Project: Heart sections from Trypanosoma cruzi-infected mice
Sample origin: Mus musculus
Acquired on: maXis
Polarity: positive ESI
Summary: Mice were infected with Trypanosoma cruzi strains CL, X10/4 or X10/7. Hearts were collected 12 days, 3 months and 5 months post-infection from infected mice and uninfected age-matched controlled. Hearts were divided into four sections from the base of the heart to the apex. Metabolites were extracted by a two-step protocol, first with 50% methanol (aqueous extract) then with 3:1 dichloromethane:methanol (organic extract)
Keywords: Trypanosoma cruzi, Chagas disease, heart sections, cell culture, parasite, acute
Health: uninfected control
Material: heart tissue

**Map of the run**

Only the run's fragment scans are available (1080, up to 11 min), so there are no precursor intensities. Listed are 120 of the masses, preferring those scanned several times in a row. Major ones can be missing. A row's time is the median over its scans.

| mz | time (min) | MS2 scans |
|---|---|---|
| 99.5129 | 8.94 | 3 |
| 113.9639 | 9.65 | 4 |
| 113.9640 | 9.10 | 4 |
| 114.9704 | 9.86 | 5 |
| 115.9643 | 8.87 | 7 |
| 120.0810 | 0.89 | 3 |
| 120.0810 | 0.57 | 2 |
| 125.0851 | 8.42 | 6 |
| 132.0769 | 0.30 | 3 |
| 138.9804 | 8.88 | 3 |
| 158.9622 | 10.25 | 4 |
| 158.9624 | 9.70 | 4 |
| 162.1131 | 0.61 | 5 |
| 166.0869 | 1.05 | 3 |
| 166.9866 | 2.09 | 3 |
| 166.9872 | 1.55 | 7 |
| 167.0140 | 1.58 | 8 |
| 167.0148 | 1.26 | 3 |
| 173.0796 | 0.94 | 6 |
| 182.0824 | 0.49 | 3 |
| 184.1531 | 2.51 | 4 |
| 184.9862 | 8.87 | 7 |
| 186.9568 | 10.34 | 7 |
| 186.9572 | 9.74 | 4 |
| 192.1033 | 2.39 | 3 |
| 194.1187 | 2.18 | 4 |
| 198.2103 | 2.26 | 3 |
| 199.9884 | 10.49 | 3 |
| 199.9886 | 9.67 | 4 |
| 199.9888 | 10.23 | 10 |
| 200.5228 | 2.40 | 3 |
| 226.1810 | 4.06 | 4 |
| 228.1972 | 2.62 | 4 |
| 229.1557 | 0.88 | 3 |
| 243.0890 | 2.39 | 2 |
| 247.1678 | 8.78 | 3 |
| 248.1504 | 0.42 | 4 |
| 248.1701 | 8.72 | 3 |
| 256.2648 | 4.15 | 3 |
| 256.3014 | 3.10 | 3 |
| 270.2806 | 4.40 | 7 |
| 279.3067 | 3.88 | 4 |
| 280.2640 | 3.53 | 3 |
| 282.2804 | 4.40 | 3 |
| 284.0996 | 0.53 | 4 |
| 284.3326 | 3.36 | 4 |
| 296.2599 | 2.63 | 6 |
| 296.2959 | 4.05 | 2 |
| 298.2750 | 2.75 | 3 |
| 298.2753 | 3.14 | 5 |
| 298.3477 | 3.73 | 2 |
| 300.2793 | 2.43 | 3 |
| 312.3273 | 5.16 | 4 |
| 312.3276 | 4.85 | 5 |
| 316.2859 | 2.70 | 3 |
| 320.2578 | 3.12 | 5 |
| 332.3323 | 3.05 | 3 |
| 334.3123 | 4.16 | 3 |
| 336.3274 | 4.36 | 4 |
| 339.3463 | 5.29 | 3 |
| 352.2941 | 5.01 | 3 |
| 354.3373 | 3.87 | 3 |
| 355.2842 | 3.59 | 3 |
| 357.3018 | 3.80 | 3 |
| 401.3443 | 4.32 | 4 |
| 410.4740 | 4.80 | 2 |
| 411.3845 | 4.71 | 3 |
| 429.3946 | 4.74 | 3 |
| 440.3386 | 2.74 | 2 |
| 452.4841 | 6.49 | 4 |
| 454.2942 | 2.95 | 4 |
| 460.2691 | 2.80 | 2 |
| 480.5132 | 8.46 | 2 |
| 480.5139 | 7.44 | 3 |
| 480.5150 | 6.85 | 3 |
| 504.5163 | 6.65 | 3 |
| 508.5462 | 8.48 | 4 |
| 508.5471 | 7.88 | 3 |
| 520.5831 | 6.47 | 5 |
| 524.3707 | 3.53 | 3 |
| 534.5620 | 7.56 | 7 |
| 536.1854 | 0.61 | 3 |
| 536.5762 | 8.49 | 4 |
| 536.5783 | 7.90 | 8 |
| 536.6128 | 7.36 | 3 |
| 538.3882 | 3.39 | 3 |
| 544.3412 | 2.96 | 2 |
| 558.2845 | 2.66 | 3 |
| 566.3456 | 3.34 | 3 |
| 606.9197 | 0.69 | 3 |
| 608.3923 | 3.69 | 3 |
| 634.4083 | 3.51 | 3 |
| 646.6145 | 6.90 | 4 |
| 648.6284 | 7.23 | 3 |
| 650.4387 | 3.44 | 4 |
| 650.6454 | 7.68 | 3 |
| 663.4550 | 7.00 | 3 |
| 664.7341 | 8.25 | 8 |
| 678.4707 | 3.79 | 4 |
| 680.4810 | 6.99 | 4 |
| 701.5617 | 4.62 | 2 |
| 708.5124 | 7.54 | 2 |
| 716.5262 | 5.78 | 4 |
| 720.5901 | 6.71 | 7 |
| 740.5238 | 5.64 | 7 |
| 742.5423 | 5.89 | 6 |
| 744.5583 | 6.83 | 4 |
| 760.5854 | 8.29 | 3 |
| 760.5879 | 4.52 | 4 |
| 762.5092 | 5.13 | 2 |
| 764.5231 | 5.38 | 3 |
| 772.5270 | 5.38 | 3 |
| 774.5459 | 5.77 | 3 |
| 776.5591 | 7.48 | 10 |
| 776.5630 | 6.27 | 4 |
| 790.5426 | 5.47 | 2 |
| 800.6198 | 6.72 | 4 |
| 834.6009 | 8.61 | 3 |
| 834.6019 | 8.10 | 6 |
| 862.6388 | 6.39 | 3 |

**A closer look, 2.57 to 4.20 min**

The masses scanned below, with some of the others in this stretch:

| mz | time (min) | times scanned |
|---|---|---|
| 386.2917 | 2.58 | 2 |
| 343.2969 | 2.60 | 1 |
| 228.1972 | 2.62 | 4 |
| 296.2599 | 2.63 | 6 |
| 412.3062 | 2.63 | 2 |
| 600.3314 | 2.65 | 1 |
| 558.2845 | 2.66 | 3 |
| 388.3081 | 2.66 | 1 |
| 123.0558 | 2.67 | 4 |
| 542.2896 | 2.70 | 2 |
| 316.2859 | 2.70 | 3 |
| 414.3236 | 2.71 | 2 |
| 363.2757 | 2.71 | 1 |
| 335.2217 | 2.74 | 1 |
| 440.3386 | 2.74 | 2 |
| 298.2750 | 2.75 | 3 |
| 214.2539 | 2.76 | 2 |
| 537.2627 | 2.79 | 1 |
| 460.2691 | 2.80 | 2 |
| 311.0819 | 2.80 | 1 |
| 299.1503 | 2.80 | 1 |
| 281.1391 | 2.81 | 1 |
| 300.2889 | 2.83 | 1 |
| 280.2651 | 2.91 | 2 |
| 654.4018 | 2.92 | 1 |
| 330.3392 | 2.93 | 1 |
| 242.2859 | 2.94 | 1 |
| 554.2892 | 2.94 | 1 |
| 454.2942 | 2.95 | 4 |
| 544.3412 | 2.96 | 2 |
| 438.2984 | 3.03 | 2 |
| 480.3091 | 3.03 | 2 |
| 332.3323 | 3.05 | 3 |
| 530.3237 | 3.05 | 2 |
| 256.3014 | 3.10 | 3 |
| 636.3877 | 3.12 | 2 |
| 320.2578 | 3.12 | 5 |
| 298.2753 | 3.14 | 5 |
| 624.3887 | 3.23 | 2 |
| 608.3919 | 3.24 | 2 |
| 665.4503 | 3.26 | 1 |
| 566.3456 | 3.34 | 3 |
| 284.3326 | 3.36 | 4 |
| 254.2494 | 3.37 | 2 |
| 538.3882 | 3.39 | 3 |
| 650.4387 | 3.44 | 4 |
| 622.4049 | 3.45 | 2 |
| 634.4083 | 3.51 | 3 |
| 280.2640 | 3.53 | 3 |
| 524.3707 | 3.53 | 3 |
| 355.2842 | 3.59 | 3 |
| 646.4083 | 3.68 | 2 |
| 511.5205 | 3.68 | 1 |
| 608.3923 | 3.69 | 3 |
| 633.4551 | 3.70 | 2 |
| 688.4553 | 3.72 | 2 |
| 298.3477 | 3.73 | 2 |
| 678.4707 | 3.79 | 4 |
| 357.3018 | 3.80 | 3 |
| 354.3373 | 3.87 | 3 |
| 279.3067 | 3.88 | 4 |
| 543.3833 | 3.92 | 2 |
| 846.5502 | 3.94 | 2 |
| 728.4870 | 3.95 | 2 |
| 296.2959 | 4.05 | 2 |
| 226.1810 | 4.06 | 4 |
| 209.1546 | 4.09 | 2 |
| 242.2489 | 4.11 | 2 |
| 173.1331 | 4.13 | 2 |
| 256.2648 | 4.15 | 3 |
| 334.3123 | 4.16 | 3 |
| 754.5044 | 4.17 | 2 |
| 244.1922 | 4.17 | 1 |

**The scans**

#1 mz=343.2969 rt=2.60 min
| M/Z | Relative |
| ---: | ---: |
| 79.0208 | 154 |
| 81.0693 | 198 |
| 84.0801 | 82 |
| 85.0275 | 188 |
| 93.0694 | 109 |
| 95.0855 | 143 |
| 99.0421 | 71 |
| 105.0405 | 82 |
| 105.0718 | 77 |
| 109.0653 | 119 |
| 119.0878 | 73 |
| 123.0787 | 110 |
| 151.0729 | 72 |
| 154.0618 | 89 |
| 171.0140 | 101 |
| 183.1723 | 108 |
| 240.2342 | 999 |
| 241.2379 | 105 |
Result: Composition C19H39N2O3+; not identified further. Estimated probability 0.99. Likely class: Carboxylic acids and derivatives.
Peak formulas, by exact mass:
- m/z 81.0693 C6H9+
- m/z 84.0801 C5H10N+
- m/z 85.0275 C4H5O2+
- m/z 93.0694 C7H9+
- m/z 95.0855 C7H11+
- m/z 109.0653 C7H9O+
- m/z 240.2342 C15H30NO+

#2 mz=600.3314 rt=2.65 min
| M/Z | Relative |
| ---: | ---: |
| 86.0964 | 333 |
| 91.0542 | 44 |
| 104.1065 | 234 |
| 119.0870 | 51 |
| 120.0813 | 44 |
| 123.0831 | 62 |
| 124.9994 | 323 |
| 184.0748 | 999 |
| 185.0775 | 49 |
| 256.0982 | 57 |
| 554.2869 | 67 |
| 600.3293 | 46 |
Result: Composition C30H51NO9P+; not identified further. Estimated probability 0.94. Likely class: Glycerophospholipids.
Peak formulas, by exact mass:
- m/z 86.0964 C5H12N+
- m/z 91.0542 C7H7+
- m/z 104.1065 C5H14NO+
- m/z 119.0870 C9H11+
- m/z 120.0813 C8H10N+
- m/z 256.0982 C15H14NO3+
- m/z 554.2869 C28H45NO8P+ loss of C2H6O
- m/z 600.3293 C30H51NO9P+ precursor

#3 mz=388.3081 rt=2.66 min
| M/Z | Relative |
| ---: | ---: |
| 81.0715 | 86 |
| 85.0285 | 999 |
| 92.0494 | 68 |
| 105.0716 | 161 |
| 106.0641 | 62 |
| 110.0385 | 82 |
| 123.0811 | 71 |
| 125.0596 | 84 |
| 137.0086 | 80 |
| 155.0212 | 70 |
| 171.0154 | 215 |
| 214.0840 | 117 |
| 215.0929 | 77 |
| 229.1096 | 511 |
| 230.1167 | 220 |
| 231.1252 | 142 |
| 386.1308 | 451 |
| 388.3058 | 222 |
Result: Tentative composition C21H42NO5+. A better scan would help confirm this.

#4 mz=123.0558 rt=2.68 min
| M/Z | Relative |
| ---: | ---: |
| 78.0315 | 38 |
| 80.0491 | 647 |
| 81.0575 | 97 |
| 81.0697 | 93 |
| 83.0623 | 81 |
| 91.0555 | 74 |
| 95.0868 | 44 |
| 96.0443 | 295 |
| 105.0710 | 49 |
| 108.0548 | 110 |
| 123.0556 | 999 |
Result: Likely Nicotinamide, NC(=O)c1cccnc1 (C6H6N2O, [M+H]+). Estimated probability 0.89. Likely class: Pyridines and derivatives. A better scan would help confirm this.
Peak formulas, by exact mass:
- m/z 80.0491 C5H6N+ loss of HNCO
- m/z 96.0443 C5H6NO+ loss of HCN
- m/z 123.0556 C6H7N2O+ precursor
Possible structures for C6H6N2O [M+H]+ (probability):
- Nicotinamide, NC(=O)c1cccnc1 0.89
- other 0.11

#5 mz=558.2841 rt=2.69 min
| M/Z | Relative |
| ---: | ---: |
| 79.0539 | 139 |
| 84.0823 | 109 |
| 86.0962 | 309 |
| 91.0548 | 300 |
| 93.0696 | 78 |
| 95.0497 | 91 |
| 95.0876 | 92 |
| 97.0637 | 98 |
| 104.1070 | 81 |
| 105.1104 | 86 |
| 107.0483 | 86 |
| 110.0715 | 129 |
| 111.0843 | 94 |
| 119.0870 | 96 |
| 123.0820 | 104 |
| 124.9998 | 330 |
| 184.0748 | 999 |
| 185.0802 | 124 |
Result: Fragments with one fitting formula: 104.1070 C5H14NO+, 91.0548 C7H7+, 86.0962 C5H12N+, 84.0823 C5H10N+. Often a marker: 91.0548 (benzyl or tropylium); isomers are possible. Candidate ion formulas, none certain: C27H45NO9P+, score 0.17.

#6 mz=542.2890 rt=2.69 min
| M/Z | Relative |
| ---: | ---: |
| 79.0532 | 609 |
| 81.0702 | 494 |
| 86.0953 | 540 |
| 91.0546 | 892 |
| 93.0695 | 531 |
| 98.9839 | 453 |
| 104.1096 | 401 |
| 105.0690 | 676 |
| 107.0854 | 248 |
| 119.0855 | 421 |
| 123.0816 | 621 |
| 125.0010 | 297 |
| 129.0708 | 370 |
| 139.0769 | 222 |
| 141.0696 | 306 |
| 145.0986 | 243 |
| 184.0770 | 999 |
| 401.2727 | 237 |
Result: Mass differences fit C2H8NO4P to 401.2727. Fragments with one fitting formula: 139.0769 C8H11O2+, 129.0708 C10H9+, 123.0816 C8H11O+, 119.0855 C9H11+, 107.0854 C8H11+, 91.0546 C7H7+, 86.0953 C5H12N+, 81.0702 C6H9+. Often a marker: 91.0546 (benzyl or tropylium), 86.0953 (leucine or isoleucine immonium); isomers are possible.

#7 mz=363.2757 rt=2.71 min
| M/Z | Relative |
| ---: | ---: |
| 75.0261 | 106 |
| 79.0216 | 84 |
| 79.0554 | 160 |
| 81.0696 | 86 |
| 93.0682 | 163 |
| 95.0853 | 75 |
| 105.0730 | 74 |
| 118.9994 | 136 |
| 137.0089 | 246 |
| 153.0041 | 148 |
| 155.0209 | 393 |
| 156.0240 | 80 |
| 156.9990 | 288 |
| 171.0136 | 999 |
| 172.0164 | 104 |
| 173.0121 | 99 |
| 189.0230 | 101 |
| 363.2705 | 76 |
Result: Fragments with one fitting formula: 79.0554 C6H7+.

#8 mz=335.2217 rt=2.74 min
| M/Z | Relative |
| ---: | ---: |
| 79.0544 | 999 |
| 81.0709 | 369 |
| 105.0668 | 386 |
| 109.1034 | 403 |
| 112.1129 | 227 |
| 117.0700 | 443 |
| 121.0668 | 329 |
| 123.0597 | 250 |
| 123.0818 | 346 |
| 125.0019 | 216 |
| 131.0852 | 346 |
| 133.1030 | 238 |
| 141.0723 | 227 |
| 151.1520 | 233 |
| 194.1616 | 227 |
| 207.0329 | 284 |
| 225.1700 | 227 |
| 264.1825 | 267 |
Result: Likely formula C20H30O4 ([M+H]+, ion C20H31O4+). Much of the strong signal is not assigned to this ion.

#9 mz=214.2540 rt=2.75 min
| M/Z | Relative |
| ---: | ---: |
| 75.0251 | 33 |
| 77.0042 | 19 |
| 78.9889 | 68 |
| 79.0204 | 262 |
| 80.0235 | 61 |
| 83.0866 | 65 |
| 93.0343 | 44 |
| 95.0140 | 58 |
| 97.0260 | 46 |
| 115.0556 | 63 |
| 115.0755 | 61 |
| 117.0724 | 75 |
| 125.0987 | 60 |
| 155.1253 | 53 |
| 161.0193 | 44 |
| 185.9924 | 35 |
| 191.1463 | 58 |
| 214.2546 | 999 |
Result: Not annotated.

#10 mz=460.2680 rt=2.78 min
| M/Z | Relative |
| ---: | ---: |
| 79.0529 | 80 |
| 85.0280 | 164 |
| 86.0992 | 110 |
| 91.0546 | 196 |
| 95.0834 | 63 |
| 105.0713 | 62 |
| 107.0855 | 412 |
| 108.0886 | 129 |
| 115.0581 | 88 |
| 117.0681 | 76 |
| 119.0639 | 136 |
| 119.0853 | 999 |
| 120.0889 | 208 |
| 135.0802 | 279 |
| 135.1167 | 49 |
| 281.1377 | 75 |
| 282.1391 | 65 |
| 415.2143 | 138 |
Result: Composition C26H38NO6+; not identified further. A better scan would help confirm this. Estimated probability 0.93.
Peak formulas, by exact mass:
- m/z 79.0529 C6H7+
- m/z 85.0280 C4H5O2+
- m/z 91.0546 C7H7+
- m/z 105.0713 C8H9+
- m/z 107.0855 C8H11+
- m/z 119.0853 C9H11+
- m/z 135.0802 C9H11O+
- m/z 135.1167 C10H15+
- m/z 281.1377 C15H21O5+
- m/z 415.2143 C24H31O6+ loss of C2H7N

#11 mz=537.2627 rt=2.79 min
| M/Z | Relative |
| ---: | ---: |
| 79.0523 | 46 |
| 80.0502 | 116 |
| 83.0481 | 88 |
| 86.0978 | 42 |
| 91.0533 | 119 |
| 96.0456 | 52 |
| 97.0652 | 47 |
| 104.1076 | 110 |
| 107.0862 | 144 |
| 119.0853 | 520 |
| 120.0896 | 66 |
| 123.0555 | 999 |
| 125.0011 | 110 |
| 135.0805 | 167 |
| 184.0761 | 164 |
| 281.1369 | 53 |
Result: Fragments with one fitting formula: 107.0862 C8H11+, 104.1076 C5H14NO+, 96.0456 C5H6NO+, 80.0502 C5H6N+.

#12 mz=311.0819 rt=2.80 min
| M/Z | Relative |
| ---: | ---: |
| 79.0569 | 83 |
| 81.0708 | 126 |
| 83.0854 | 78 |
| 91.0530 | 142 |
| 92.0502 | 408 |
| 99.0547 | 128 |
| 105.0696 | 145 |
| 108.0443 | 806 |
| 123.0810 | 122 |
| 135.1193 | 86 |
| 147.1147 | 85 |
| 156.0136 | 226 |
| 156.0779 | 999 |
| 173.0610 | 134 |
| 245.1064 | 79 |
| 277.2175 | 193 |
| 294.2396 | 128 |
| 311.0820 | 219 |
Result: Likely Sulfadimethoxine, COc1cc(NS(=O)(=O)c2ccc(N)cc2)nc(OC)n1 (C12H14N4O4S, [M+H]+). Estimated probability 0.76. Likely class: Benzene and substituted derivatives.
Peak formulas, by exact mass:
- m/z 81.0708 C6H9+
- m/z 83.0854 C6H11+
- m/z 91.0530 C7H7+
- m/z 92.0502 C6H6N+ (piece *c1ccc(N)cc1)
- m/z 99.0547 C4H7N2O+
- m/z 105.0696 C8H9+
- m/z 108.0443 C6H6NO+
- m/z 123.0810 C8H11O+
- m/z 156.0779 C6H10N3O2+ (piece *Nc1cc(OC)nc(OC)n1)
- m/z 311.0820 C12H15N4O4S+ precursor
Possible structures for C12H14N4O4S [M+H]+ (probability):
- Sulfadimethoxine, COc1cc(NS(=O)(=O)c2ccc(N)cc2)nc(OC)n1 0.76
- sulphamoprine, COc1cc(OC)nc(NS(=O)(=O)c2ccc(N)cc2)n1 0.06
- Cn1c(NS(=O)(=O)c2ccc(N)cc2)cc(=O)n(C)c1=O (in silico) 0.03
- other 0.15

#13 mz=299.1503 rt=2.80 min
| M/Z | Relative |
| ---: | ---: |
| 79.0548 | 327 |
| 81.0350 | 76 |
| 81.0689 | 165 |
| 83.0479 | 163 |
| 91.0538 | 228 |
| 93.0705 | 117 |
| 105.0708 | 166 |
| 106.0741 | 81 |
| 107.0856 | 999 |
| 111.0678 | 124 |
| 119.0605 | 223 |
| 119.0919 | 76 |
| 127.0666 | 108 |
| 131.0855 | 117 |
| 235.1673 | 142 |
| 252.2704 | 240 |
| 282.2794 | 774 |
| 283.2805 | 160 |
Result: Tentative composition C15H23O6+. A better scan would help confirm this. Estimated probability 0.70.
Peak formulas, by exact mass:
- m/z 79.0548 C6H7+
- m/z 81.0689 C6H9+
- m/z 83.0479 C5H7O+
- m/z 91.0538 C7H7+
- m/z 93.0705 C7H9+
- m/z 105.0708 C8H9+
- m/z 107.0856 C8H11+
- m/z 131.0855 C10H11+

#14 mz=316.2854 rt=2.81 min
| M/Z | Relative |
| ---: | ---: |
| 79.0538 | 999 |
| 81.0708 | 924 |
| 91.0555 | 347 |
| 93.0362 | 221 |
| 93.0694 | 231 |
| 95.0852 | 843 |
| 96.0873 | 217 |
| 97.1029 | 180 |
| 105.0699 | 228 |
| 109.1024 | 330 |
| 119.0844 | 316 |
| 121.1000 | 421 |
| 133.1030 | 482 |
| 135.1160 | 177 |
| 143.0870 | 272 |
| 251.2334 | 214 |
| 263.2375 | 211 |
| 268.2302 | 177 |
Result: Tentative composition C18H38NO3+. Estimated probability 0.86.
Peak formulas, by exact mass:
- m/z 79.0538 C6H7+
- m/z 81.0708 C6H9+
- m/z 91.0555 C7H7+
- m/z 93.0694 C7H9+
- m/z 95.0852 C7H11+
- m/z 105.0699 C8H9+
- m/z 109.1024 C8H13+
- m/z 119.0844 C9H11+
- m/z 121.1000 C9H13+
- m/z 135.1160 C10H15+
- m/z 263.2375 C18H31O+ loss of 2 H2O + NH3

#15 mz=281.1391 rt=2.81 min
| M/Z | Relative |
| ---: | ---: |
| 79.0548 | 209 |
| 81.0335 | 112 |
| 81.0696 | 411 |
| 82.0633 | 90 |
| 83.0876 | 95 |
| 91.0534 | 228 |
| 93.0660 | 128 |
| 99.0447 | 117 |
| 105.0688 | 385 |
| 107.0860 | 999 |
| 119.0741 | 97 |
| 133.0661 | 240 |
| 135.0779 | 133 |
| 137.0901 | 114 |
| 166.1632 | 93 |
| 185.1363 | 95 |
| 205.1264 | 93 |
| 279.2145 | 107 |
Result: Likely formula C15H20O5 ([M+H]+, ion C15H21O5+). Estimated probability 0.77.
Peak formulas, by exact mass:
- m/z 79.0548 C6H7+
- m/z 81.0335 C5H5O+
- m/z 81.0696 C6H9+
- m/z 91.0534 C7H7+
- m/z 99.0447 C5H7O2+
- m/z 105.0688 C8H9+
- m/z 107.0860 C8H11+
- m/z 133.0661 C9H9O+

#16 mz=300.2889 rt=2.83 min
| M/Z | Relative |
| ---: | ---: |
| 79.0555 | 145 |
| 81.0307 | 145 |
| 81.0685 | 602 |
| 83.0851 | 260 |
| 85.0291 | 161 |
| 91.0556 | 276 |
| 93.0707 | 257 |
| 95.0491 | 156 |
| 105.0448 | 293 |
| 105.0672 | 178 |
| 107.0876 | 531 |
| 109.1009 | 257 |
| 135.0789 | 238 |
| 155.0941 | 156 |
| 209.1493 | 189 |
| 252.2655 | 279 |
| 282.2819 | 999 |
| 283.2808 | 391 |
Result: Composition C18H38NO2+; not identified further.

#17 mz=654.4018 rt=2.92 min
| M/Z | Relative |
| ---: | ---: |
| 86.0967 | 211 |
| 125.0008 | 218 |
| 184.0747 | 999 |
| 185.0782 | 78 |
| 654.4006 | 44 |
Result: Tentative composition C31H61NO11P+. Another ion of the same compound would help confirm this. Estimated probability 0.57.
Peak formulas, by exact mass:
- m/z 86.0967 C5H12N+
- m/z 654.4006 C31H61NO11P+ precursor

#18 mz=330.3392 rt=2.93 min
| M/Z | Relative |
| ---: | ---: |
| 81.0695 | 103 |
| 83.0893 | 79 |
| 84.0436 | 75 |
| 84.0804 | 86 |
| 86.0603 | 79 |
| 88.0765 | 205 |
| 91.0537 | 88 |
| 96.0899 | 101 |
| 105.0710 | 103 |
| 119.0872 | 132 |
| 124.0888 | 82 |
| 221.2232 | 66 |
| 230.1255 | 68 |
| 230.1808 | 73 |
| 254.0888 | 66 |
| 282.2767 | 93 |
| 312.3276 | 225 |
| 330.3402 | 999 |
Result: Tentative composition C20H44NO2+. A better scan would help confirm this.

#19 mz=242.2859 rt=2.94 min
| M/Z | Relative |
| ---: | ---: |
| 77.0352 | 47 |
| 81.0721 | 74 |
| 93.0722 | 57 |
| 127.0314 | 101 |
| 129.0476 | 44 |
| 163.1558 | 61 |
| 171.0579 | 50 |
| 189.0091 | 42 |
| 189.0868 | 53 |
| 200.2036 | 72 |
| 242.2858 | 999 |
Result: Tentative composition C16H36N+. A better scan would help confirm this.

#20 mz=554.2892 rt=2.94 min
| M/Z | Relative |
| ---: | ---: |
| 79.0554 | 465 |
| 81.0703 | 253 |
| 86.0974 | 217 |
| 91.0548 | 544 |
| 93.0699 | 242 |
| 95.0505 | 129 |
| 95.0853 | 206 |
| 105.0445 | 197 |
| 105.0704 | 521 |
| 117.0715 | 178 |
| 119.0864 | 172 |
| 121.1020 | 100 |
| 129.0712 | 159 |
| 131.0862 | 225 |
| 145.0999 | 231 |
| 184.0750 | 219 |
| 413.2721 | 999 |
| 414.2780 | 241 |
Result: Mass differences fit C2H8NO4P to 413.2721. Fragments with one fitting formula: 131.0862 C10H11+, 129.0712 C10H9+, 121.1020 C9H13+, 119.0864 C9H11+, 105.0704 C8H9+, 95.0505 C6H7O+, 93.0699 C7H9+, 91.0548 C7H7+, 86.0974 C5H12N+, 81.0703 C6H9+, 79.0554 C6H7+. Often a marker: 91.0548 (benzyl or tropylium); isomers are possible. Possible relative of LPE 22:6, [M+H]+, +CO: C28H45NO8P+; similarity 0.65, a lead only.

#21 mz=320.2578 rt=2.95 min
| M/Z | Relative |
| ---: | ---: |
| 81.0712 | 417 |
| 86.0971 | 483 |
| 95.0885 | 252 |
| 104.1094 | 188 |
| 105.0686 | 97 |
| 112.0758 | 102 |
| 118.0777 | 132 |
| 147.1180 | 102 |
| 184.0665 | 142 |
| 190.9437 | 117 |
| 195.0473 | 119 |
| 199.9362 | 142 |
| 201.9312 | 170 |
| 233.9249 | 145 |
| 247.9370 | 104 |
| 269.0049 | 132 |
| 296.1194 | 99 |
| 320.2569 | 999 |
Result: Composition C20H34NO2+; not identified further.

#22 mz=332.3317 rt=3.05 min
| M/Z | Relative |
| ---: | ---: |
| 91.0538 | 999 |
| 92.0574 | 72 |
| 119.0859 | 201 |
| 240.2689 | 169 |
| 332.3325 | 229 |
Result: Composition C23H42N+; not identified further. Estimated probability 1.00. Likely class: Benzene and substituted derivatives.
Peak formulas, by exact mass:
- m/z 91.0538 C7H7+
- m/z 119.0859 C9H11+
- m/z 240.2689 C16H34N+ loss of C7H8
- m/z 332.3325 C23H42N+ precursor

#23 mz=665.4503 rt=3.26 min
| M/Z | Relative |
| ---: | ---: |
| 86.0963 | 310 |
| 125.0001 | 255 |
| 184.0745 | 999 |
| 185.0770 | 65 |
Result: Composition C33H66N2O9P+; not identified further. Estimated probability 0.97. Likely class: Glycerophospholipids.
Peak formulas, by exact mass:
- m/z 86.0963 C5H12N+

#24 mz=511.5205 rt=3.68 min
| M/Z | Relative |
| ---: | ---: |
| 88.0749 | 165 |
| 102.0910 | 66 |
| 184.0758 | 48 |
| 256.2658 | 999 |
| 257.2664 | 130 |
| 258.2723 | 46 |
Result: Composition C32H67N2O2+; not identified further. Estimated probability 1.00.
Peak formulas, by exact mass:
- m/z 88.0749 C4H10NO+
- m/z 102.0910 C5H12NO+
- m/z 256.2658 C16H34NO+

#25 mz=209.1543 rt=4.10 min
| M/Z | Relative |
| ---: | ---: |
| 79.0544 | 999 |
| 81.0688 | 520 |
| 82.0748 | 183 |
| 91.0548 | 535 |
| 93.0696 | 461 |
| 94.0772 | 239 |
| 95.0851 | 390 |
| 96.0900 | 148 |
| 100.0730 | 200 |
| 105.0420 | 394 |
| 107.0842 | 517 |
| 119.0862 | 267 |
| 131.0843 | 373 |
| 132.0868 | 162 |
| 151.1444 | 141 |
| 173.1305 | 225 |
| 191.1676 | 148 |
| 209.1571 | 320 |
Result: Composition C13H21O2+; not identified further. Estimated probability 1.00.
Peak formulas, by exact mass:
- m/z 79.0544 C6H7+
- m/z 81.0688 C6H9+
- m/z 91.0548 C7H7+
- m/z 93.0696 C7H9+
- m/z 95.0851 C7H11+
- m/z 107.0842 C8H11+
- m/z 119.0862 C9H11+ loss of C4H10O2
- m/z 131.0843 C10H11+

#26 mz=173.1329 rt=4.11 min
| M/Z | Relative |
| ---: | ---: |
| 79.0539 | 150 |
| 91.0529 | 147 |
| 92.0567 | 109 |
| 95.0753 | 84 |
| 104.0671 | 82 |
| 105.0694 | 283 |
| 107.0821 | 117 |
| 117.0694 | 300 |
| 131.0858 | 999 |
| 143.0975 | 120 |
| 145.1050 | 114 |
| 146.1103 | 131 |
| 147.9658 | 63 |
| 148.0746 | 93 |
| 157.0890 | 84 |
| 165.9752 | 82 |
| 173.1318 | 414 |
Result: Composition C13H17+; not identified further. Estimated probability 0.99.
Peak formulas, by exact mass:
- m/z 79.0539 C6H7+ loss of C7H10
- m/z 91.0529 C7H7+ loss of C6H10
- m/z 105.0694 C8H9+ loss of C5H8
- m/z 117.0694 C9H9+ loss of C4H8
- m/z 131.0858 C10H11+ loss of C3H6
- m/z 173.1318 C13H17+ precursor
Possible structures for C13H18O [M+H-H2O]+ (probability):
- 10-tetracyclo[6.4.0.04,12.05,9]dodec-10-enylmethanol, OCC1=CC2C3CCC2C2CCC3C12 0.05
- 2,3,4,5,6,7,8,9-octahydro-1H-fluoren-9-ol, OC1C2=C(CCCC2)C2=C1CCCC2 0.05
- other 0.90

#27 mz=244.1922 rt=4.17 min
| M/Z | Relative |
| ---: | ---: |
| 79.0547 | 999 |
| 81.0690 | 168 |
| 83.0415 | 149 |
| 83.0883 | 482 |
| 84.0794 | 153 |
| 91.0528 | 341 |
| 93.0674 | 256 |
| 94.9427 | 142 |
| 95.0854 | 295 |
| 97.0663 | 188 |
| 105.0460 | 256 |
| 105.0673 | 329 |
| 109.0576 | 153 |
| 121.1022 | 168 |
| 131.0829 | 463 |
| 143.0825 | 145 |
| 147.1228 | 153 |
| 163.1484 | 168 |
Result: Tentative composition C13H26NO3+. Much of the strong signal is not assigned to this ion.

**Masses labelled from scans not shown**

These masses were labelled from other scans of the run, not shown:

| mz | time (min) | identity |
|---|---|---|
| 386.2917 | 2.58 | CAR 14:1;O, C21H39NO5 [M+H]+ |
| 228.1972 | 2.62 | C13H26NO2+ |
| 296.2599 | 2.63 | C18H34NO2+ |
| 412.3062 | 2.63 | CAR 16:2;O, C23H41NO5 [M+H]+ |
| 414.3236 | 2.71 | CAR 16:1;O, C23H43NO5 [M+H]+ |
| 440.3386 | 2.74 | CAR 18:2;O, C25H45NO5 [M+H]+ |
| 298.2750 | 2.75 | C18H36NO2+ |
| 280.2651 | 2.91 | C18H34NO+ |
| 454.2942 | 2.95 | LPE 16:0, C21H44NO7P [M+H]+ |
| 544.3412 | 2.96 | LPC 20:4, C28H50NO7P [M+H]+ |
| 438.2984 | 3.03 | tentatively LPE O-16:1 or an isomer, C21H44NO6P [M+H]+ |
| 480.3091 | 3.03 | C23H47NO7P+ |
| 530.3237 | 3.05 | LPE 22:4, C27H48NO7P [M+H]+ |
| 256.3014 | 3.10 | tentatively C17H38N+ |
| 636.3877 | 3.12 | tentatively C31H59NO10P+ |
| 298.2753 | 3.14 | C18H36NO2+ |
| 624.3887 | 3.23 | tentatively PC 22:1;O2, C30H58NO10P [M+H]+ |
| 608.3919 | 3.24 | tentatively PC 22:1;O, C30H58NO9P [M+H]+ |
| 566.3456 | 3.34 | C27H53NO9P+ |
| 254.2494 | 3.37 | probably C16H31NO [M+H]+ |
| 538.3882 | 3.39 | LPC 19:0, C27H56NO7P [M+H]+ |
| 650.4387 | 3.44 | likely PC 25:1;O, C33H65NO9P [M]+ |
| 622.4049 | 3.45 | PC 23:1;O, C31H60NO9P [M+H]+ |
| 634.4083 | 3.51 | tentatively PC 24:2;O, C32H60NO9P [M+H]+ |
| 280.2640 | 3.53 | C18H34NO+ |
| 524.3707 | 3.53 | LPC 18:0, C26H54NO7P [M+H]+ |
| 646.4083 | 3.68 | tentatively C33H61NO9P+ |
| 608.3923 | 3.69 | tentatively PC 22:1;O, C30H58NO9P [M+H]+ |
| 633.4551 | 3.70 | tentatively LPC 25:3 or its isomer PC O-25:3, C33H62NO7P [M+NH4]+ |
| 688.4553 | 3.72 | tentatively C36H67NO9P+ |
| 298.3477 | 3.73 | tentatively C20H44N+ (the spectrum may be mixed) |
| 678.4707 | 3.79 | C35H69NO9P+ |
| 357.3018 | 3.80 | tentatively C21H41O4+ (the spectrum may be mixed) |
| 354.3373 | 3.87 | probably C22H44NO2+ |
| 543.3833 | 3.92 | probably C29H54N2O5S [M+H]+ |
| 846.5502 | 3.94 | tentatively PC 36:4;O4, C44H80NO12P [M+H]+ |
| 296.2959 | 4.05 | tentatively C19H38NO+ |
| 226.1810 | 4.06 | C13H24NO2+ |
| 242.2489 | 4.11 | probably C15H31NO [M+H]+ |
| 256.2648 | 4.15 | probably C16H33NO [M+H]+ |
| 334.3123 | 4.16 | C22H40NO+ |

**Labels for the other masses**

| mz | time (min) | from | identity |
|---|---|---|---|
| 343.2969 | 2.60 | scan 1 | C19H39N2O3+ |
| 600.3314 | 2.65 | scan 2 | C30H51NO9P+ |
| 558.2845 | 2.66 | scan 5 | unknown |
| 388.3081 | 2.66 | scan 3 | tentatively C21H42NO5+ |
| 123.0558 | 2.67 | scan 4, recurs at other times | likely Nicotinamide, C6H6N2O [M+H]+ (perhaps background, or a peak's tail) |
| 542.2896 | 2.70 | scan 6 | unknown |
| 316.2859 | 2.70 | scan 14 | tentatively C18H38NO3+ |
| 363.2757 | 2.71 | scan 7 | unknown |
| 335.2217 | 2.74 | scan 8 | probably C20H30O4 [M+H]+ (the spectrum may be mixed) |
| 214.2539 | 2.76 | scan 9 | unknown |
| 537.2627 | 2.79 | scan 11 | unknown |
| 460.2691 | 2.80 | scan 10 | probably C26H38NO6+ |
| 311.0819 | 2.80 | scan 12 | likely Sulfadimethoxine, C12H14N4O4S [M+H]+, often an added standard |
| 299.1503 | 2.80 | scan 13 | tentatively C15H23O6+ |
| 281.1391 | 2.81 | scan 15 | probably C15H20O5 [M+H]+ |
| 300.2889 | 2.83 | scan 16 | probably C18H38NO2+ |
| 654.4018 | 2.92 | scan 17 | tentatively C31H61NO11P+ |
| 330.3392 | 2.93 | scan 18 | tentatively C20H44NO2+ |
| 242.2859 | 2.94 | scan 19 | tentatively C16H36N+ |
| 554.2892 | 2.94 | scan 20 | unknown |
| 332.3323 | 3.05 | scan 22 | C23H42N+ |
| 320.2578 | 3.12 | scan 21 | probably C20H34NO2+ |
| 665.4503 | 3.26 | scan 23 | C33H66N2O9P+ |
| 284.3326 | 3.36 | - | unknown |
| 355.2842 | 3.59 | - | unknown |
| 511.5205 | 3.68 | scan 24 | C32H67N2O2+ |
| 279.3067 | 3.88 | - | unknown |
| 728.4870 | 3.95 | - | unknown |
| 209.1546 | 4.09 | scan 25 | C13H21O2+ |
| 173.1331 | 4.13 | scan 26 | C13H17+ |
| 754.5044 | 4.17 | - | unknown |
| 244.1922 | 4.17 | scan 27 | tentatively C13H26NO3+ (the spectrum may be mixed) |